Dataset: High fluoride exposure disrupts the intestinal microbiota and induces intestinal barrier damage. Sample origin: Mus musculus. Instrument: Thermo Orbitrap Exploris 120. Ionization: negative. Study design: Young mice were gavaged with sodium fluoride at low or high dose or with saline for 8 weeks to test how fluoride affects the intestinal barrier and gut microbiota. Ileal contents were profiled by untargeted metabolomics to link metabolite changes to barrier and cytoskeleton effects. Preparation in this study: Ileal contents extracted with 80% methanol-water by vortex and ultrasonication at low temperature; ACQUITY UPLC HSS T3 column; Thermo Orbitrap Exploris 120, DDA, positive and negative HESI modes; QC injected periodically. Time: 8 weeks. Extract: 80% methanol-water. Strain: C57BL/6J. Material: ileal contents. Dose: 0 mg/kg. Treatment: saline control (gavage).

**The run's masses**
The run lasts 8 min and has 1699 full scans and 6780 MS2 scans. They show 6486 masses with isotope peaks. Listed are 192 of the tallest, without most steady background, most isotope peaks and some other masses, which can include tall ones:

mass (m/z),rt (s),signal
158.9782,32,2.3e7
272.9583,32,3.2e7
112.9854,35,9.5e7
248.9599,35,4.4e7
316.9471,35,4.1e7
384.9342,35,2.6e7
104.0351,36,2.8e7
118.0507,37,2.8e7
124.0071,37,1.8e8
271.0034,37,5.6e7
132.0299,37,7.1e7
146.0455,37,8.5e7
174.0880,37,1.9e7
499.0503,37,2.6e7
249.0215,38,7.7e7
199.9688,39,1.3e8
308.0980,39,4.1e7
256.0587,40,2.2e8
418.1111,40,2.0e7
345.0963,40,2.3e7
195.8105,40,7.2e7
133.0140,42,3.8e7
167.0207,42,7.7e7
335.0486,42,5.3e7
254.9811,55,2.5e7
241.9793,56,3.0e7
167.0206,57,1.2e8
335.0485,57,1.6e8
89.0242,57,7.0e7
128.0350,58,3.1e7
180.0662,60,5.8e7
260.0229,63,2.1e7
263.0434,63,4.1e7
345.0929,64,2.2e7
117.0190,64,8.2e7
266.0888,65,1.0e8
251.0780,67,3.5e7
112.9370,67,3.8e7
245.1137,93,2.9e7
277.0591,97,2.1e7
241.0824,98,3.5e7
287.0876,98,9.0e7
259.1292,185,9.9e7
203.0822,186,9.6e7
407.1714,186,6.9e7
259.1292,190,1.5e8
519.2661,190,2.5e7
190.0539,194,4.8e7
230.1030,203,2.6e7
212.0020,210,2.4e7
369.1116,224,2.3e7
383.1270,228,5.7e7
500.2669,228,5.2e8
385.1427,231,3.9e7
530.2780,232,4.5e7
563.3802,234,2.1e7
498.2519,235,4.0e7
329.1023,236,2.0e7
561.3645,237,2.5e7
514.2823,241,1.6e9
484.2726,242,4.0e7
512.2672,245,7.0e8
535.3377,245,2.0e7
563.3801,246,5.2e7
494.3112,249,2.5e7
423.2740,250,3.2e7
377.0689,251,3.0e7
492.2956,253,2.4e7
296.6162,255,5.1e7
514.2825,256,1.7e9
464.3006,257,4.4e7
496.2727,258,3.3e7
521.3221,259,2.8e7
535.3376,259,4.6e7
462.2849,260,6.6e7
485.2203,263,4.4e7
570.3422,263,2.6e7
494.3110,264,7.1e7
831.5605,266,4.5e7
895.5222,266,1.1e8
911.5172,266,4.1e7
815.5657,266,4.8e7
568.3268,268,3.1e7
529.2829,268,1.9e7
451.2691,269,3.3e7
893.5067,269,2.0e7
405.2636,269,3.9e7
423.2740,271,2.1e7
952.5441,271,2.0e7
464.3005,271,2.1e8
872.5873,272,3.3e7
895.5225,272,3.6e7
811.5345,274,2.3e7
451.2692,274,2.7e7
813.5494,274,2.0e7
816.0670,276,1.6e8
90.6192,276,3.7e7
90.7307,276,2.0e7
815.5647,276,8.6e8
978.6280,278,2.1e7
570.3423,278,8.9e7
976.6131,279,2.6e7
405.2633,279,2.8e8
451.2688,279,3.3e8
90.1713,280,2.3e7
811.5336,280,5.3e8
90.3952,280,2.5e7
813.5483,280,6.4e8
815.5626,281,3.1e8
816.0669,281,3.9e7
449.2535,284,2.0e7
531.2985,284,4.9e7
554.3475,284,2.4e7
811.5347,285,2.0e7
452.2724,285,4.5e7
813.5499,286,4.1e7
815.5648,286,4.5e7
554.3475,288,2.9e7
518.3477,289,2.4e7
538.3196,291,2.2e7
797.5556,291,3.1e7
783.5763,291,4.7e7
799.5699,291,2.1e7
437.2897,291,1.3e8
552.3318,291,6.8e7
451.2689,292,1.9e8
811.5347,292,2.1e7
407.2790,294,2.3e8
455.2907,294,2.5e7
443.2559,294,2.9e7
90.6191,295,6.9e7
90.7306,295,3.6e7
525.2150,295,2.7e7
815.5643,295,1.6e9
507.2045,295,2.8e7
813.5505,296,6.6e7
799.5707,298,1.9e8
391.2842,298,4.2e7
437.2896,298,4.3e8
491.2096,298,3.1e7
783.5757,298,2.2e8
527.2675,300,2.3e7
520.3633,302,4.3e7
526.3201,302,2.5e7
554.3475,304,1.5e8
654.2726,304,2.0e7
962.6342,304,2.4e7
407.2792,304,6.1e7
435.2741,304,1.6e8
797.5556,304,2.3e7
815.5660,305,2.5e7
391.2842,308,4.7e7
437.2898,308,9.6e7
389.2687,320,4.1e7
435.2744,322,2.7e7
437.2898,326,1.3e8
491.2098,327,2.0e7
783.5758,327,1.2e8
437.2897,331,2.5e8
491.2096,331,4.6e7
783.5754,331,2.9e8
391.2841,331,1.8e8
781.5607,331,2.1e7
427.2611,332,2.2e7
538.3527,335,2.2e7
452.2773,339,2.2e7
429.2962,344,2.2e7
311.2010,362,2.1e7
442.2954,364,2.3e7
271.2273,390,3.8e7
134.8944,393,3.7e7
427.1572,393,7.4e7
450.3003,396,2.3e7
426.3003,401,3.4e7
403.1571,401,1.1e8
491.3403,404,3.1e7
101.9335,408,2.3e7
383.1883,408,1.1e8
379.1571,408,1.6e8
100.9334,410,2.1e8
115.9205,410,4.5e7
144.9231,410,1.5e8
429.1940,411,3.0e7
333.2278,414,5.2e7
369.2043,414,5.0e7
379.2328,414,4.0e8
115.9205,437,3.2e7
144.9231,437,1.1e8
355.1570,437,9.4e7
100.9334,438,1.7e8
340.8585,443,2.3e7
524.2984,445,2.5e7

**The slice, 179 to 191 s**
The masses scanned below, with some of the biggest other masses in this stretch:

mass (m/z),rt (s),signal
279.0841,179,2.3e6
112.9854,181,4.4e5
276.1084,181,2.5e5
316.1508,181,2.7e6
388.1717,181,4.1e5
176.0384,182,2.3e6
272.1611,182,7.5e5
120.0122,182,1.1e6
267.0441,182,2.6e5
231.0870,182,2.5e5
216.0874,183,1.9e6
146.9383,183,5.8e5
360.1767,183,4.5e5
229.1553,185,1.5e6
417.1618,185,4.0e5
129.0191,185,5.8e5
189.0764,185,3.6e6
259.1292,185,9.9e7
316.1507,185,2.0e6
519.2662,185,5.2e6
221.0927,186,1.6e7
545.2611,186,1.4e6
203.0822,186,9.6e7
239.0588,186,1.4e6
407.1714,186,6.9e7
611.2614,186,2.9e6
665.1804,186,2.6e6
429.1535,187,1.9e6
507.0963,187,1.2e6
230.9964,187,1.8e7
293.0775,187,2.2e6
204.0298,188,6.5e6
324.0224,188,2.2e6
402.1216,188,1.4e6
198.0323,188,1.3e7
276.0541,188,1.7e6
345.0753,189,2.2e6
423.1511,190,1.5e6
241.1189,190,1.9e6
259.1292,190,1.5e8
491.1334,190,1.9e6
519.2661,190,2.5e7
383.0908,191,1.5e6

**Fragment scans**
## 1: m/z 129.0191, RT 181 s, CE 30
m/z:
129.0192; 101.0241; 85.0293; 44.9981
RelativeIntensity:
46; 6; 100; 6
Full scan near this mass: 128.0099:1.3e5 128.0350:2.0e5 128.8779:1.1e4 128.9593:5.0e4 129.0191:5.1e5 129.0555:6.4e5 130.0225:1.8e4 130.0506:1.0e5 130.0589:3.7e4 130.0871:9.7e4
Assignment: Ion C5H5O4-, likely [M-H]- of C5H6O4; structure open. (p = 0.98).
Structure candidates for C5H6O4 [M-H]-, most likely first: 0.34 Citraconic acid, CC(=CC(=O)O)C(=O)O; 0.07 2-methyl-3,4-dioxobutanoic acid, CC(C(=O)O)C(=O)C=O; 0.04 O=C1CCC(C(=O)O)O1; 0.04 2,5-dioxopentanoic acid, O=CCCC(=O)C(=O)O; 0.51 not listed
Peak assignments: 129.0192: C5H5O4- (precursor); 101.0241: C4H5O3- (CO lost); 85.0293: C4H5O2- (CO2 lost); 44.9981: CHO2- (C4H4O2 lost)

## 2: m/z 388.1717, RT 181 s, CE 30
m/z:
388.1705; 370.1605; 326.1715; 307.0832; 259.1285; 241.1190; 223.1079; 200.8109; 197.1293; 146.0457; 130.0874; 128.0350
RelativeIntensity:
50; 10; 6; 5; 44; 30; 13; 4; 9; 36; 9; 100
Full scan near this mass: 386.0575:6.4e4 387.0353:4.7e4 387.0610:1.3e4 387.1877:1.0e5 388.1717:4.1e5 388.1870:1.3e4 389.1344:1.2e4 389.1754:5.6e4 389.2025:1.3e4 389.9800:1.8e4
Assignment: Composition C16H26N3O8-; not identified further. (p = 1.00).
Peak assignments: 388.1705: C16H26N3O8- (precursor); 370.1605: C16H24N3O7- (H2O lost); 326.1715: C15H24N3O5- (CH2O3 lost); 259.1285: C11H19N2O5- (C5H7NO3 lost); 241.1190: C11H17N2O4- (C5H9NO4 lost); 223.1079: C11H15N2O3- (C5H11NO5 lost); 197.1293: C10H17N2O2- (C6H9NO6 lost); 146.0457: C5H8NO4-; 130.0874: C6H12NO2-; 128.0350: C5H6NO3-

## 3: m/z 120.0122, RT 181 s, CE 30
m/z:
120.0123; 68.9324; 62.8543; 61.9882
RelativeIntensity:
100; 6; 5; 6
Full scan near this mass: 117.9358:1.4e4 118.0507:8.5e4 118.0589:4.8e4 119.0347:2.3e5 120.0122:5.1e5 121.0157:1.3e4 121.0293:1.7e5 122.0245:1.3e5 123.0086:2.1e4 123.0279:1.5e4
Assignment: Best ion formula, uncertain: C3H6NO2S-. May be an in-source fragment.

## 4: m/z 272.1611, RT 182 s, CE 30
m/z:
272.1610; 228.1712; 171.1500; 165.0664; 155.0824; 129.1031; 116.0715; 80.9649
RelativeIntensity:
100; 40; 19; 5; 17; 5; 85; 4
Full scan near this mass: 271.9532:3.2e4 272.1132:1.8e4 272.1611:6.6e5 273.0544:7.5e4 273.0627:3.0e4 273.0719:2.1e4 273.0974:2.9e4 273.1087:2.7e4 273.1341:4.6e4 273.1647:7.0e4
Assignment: Composition C12H22N3O4-; not identified further. May be an in-source fragment. (p = 1.00).
Peak assignments: 272.1610: C12H22N3O4- (precursor); 228.1712: C11H22N3O2- (CO2 lost); 171.1500: C9H19N2O- (C3H3NO3 lost); 155.0824: C7H11N2O2- (C5H11NO2 lost); 129.1031: C6H13N2O- (C6H9NO3 lost); 116.0715: C5H10NO2- (C7H12N2O2 lost)

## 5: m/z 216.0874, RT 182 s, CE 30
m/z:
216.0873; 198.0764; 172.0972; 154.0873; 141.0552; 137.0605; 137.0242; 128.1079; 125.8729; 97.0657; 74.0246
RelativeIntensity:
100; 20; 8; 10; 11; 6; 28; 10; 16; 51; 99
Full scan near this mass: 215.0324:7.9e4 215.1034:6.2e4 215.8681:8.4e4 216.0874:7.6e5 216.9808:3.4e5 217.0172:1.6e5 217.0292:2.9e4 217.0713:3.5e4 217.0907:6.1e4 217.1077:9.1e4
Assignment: Ion C9H14NO5-, likely [M-H]- of C9H15NO5; structure open. (p = 1.00).
Structure candidates for C9H15NO5 [M-H]-, most likely first: 0.20 O=C(O)CCCCCC(=O)NCC(=O)O (in silico); 0.80 not listed
Peak assignments: 216.0873: C9H14NO5- (precursor); 198.0764: C9H12NO4- (H2O lost); 172.0972: C8H14NO3- (CO2 lost); 154.0873: C8H12NO2- (CH2O3 lost); 141.0552: C7H9O3- (C2H5NO2 lost); 137.0605: C8H9O2- (CH5NO3 lost); 137.0242: C7H5O3-; 128.1079: C7H14NO- (C2O4 lost); 97.0657: C6H9O- (C3H5NO4 lost); 74.0246: C2H4NO2- (C7H10O3 lost)

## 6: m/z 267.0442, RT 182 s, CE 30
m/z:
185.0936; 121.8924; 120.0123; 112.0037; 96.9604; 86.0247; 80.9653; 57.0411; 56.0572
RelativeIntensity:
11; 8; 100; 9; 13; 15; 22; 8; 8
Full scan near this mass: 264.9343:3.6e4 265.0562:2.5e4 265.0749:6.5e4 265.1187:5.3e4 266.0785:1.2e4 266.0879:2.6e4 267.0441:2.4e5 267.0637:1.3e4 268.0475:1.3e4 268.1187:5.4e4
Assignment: Formula candidates: C11H11N2O4S-, score 0.75. Top candidate: [M-H]- of C11H12N2O4S. Under C11H11N2O4S-: fragment formulas: 120.0123 C3H6NO2S-, 112.0037 C4H2NO3-, 96.9604 HO4S-, 86.0247 C3H4NO2-, 80.9653 HO3S-.

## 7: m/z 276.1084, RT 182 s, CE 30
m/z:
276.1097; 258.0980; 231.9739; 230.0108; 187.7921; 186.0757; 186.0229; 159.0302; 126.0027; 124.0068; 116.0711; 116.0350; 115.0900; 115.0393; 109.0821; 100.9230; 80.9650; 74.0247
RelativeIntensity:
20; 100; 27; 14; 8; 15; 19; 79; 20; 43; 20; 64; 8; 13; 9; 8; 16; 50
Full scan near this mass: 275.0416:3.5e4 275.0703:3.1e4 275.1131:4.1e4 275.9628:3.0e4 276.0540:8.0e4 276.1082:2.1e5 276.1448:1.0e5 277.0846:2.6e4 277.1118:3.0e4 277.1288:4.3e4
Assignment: Best ion formula, uncertain: C11H18NO7-. (p = 0.79) The spectrum may be mixed.
Peak assignments: 276.1097: C11H18NO7- (precursor); 258.0980: C11H16NO6- (H2O lost); 159.0302: C6H7O5- (C5H11NO2 lost); 116.0711: C5H10NO2- (C6H8O5 lost); 116.0350: C4H6NO3- (C7H12O4 lost); 115.0393: C5H7O3- (C6H11NO4 lost); 74.0247: C2H4NO2-

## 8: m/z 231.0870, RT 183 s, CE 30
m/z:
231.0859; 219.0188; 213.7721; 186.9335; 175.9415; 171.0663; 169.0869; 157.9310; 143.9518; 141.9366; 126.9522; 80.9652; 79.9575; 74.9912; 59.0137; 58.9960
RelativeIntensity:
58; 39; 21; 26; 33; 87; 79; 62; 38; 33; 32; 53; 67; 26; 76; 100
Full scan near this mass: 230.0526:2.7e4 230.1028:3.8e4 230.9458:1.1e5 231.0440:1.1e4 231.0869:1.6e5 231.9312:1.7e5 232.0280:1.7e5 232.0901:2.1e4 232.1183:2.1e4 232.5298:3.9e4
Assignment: Composition C10H15O6-; not identified further. Much of the strong signal is not assigned to this ion.

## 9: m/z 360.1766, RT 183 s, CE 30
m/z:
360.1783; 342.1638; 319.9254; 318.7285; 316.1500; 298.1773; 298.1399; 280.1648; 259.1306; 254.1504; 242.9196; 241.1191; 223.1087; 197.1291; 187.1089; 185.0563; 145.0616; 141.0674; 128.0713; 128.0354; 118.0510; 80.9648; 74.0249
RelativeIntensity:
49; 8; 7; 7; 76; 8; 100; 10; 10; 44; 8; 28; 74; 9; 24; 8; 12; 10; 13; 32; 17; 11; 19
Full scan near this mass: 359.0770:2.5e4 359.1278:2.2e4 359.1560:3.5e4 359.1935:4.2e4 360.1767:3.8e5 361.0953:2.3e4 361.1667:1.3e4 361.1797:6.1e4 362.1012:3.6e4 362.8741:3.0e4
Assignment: Ion C15H26N3O7-, likely [M-H]- of C15H27N3O7; structure open. (p = 0.99).
Peak assignments: 360.1783: C15H26N3O7- (precursor); 316.1500: C13H22N3O6- (C2H4O lost); 298.1773: C14H24N3O4- (CH2O3 lost); 298.1399: C13H20N3O5- (C2H6O2 lost); 254.1504: C12H20N3O3- (C3H6O4 lost); 241.1191: C11H17N2O4- (C4H9NO3 lost); 223.1087: C11H15N2O3- (C4H11NO4 lost); 197.1291: C10H17N2O2- (C5H9NO5 lost); 187.1089: C8H15N2O3- (C7H11NO4 lost); 185.0563: C7H9N2O4- (C8H17NO3 lost); 145.0616: C5H9N2O3-; 141.0674: C6H9N2O2-; 128.0713: C6H10NO2-; 128.0354: C5H6NO3-; 118.0510: C4H8NO3-; 74.0249: C2H4NO2-

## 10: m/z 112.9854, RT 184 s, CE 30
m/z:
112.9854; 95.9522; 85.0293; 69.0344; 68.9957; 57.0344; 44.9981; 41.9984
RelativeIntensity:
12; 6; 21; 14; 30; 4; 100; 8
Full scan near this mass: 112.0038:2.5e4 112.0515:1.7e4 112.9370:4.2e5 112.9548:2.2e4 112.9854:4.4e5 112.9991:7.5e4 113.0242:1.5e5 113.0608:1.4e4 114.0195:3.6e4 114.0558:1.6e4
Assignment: Ion C2F3O2-, likely [M-H]- of C2HF3O2; structure open. The spectrum may be mixed.

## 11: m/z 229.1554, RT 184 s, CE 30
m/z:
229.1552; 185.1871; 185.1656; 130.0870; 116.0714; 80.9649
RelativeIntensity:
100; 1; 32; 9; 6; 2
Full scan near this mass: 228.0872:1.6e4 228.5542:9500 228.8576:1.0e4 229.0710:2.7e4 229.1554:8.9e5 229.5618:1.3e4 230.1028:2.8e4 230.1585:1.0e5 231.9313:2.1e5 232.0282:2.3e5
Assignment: Ion C11H21N2O3-, likely [M-H]- of C11H22N2O3; structure open. (p = 0.99).
Structure candidates for C11H22N2O3 [M-H]-, most likely first: 0.24 Valylleucine, CC(C)CC(NC(=O)C(N)C(C)C)C(=O)O; 0.15 ValylIsoleucine, CCC(C)C(NC(=O)C(N)C(C)C)C(=O)O; 0.03 Leucylvaline, CC(C)CC(N)C(=O)NC(C(=O)O)C(C)C; 0.58 not listed
Peak assignments: 229.1552: C11H21N2O3- (precursor); 185.1656: C10H21N2O- (CO2 lost); 130.0870: C6H12NO2- (C5H9NO lost); 116.0714: C5H10NO2- (C6H11NO lost)

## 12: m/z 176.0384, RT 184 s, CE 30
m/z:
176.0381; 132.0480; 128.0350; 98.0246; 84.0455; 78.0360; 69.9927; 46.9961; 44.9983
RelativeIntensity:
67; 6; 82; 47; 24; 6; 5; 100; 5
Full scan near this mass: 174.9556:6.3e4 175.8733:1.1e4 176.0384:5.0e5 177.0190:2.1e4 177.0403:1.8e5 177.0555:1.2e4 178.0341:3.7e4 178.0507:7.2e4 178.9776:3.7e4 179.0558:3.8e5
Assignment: Putatively N-formyl-l-methionine (C6H11NO3S, [M-H]-): CSCCC(NC=O)C(=O)O.
Peak assignments: 176.0381: C6H10NO3S- (precursor); 132.0480: C5H10NOS- (CO2 lost); 128.0350: C5H6NO3- (CH4S lost); 98.0246: C4H4NO2- (C2H6OS lost); 84.0455: C4H6NO- (C2H4O2S lost); 46.9961: CH3S- (C5H7NO3 lost)

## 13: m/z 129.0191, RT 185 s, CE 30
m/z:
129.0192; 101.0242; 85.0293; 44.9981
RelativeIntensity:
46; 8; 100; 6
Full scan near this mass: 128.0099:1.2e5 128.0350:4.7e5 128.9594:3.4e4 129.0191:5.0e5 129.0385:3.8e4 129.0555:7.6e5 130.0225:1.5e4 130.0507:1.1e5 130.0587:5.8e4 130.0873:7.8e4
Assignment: Ion C5H5O4-, likely [M-H]- of C5H6O4; structure open. (p = 0.98).
Structure candidates for C5H6O4 [M-H]-, most likely first: 0.34 Citraconic acid, CC(=CC(=O)O)C(=O)O; 0.07 2-methyl-3,4-dioxobutanoic acid, CC(C(=O)O)C(=O)C=O; 0.04 O=C1CCC(C(=O)O)O1; 0.04 2,5-dioxopentanoic acid, O=CCCC(=O)C(=O)O; 0.51 not listed
Peak assignments: 129.0192: C5H5O4- (precursor); 101.0242: C4H5O3- (CO lost); 85.0293: C4H5O2- (CO2 lost); 44.9981: CHO2- (C4H4O2 lost)

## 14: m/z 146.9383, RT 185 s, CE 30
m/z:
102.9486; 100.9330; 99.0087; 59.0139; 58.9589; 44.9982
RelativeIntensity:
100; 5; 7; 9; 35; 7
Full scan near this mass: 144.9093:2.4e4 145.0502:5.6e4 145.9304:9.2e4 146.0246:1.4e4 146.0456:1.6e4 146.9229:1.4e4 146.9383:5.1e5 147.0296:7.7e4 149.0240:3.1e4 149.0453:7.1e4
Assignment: Probably not a sample metabolite as such: iron adduct ion, FeC2H3O4-. (p = 0.97)

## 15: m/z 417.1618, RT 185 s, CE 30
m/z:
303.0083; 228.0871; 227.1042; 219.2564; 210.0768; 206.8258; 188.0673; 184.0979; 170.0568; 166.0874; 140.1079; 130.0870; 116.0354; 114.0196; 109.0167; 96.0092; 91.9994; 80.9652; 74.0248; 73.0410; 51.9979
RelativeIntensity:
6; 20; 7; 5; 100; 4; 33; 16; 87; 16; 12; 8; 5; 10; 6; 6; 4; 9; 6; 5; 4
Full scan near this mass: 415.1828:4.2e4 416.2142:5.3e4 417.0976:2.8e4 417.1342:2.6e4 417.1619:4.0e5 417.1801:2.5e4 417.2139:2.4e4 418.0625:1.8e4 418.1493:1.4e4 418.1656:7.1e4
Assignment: Ion C16H25N4O9-, likely [M-H]- of C16H26N4O9; structure open. (p = 0.98).
Peak assignments: 228.0871: C10H14NO5- (C6H11N3O4 lost); 227.1042: C10H15N2O4- (C6H10N2O5 lost); 210.0768: C10H12NO4-; 188.0673: C6H10N3O4-; 184.0979: C9H14NO3-; 170.0568: C6H8N3O3-; 166.0874: C9H12NO2-; 140.1079: C8H14NO-; 130.0870: C6H12NO2-; 116.0354: C4H6NO3-; 114.0196: C4H4NO3-; 96.0092: C4H2NO2-; 91.9994: CH2NO4-; 74.0248: C2H4NO2-; 73.0410: C2H5N2O-

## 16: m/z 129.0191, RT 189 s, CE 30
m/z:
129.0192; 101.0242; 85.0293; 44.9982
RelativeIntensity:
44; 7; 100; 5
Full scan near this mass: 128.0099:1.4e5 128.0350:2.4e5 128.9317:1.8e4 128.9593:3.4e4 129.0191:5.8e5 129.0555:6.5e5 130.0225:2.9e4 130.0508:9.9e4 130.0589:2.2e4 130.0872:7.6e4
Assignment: Ion C5H5O4-, likely [M-H]- of C5H6O4; structure open. (p = 0.99).
Structure candidates for C5H6O4 [M-H]-, most likely first: 0.34 Citraconic acid, CC(=CC(=O)O)C(=O)O; 0.07 2-methyl-3,4-dioxobutanoic acid, CC(C(=O)O)C(=O)C=O; 0.04 O=C1CCC(C(=O)O)O1; 0.04 2,5-dioxopentanoic acid, O=CCCC(=O)C(=O)O; 0.51 not listed
Peak assignments: 129.0192: C5H5O4- (precursor); 101.0242: C4H5O3- (CO lost); 85.0293: C4H5O2- (CO2 lost); 44.9982: CHO2- (C4H4O2 lost)

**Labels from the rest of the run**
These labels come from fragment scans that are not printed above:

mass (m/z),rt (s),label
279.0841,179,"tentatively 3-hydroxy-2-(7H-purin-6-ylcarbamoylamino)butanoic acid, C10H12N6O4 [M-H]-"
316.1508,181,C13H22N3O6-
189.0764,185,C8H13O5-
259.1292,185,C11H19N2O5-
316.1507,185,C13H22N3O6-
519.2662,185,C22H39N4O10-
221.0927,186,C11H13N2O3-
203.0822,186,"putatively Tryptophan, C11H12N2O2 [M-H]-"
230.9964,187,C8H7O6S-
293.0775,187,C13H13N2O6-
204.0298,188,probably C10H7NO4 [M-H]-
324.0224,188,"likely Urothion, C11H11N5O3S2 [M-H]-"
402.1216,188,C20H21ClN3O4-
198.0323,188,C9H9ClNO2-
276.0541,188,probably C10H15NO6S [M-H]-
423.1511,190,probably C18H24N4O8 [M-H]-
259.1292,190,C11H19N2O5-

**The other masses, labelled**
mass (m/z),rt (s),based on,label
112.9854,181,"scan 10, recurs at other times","probably C2HF3O2 [M-H]- (the spectrum may be mixed) (perhaps background, or a peak's tail)"
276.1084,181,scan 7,tentatively C11H18NO7- (the spectrum may be mixed)
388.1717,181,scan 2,C16H26N3O8-
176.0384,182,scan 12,"putatively N-formyl-l-methionine, C6H11NO3S [M-H]-"
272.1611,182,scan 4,C12H22N3O4-
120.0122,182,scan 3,tentatively C3H6NO2S-
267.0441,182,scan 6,unassigned
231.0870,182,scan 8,probably C10H15O6- (the spectrum may be mixed)
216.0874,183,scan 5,probably C9H15NO5 [M-H]-
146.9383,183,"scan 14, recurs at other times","probably an iron adduct ion (perhaps background, or a peak's tail)"
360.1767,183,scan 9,probably C15H27N3O7 [M-H]-
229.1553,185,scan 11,probably C11H22N2O3 [M-H]-
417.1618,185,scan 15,probably C16H26N4O9 [M-H]-
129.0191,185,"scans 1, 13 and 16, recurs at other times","probably C5H6O4 [M-H]- (perhaps background, or a peak's tail)"
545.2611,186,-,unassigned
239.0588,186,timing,probably [M+Cl]- of the molecule that gives 203.0822 (putatively Tryptophan)
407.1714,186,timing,probably [2M-H]- of the molecule that gives 203.0822 (putatively Tryptophan)
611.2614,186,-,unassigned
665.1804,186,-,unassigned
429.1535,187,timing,probably [2M+Na-2H]- of the molecule that gives 203.0822 (putatively Tryptophan)
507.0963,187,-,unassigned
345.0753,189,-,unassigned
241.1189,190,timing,probably [M-H-H2O]- of the molecule that gives 259.1292 (C11H20N2O5)
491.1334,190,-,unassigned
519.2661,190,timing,probably [2M-H]- of the molecule that gives 259.1292 (C11H20N2O5)
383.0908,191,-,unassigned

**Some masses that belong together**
- At 186 s, 4 masses probably come from one molecule, putatively Tryptophan (C11H12N2O2): 203.0822 [M-H]-, 239.0588 [M+Cl]-, 407.1714 [2M-H]- and 429.1535 [2M+Na-2H]-.
- At 190 s, 3 masses probably come from one molecule, C11H20N2O5: 259.1292 [M-H]-, 241.1189 [M-H-H2O]- and 519.2661 [2M-H]-.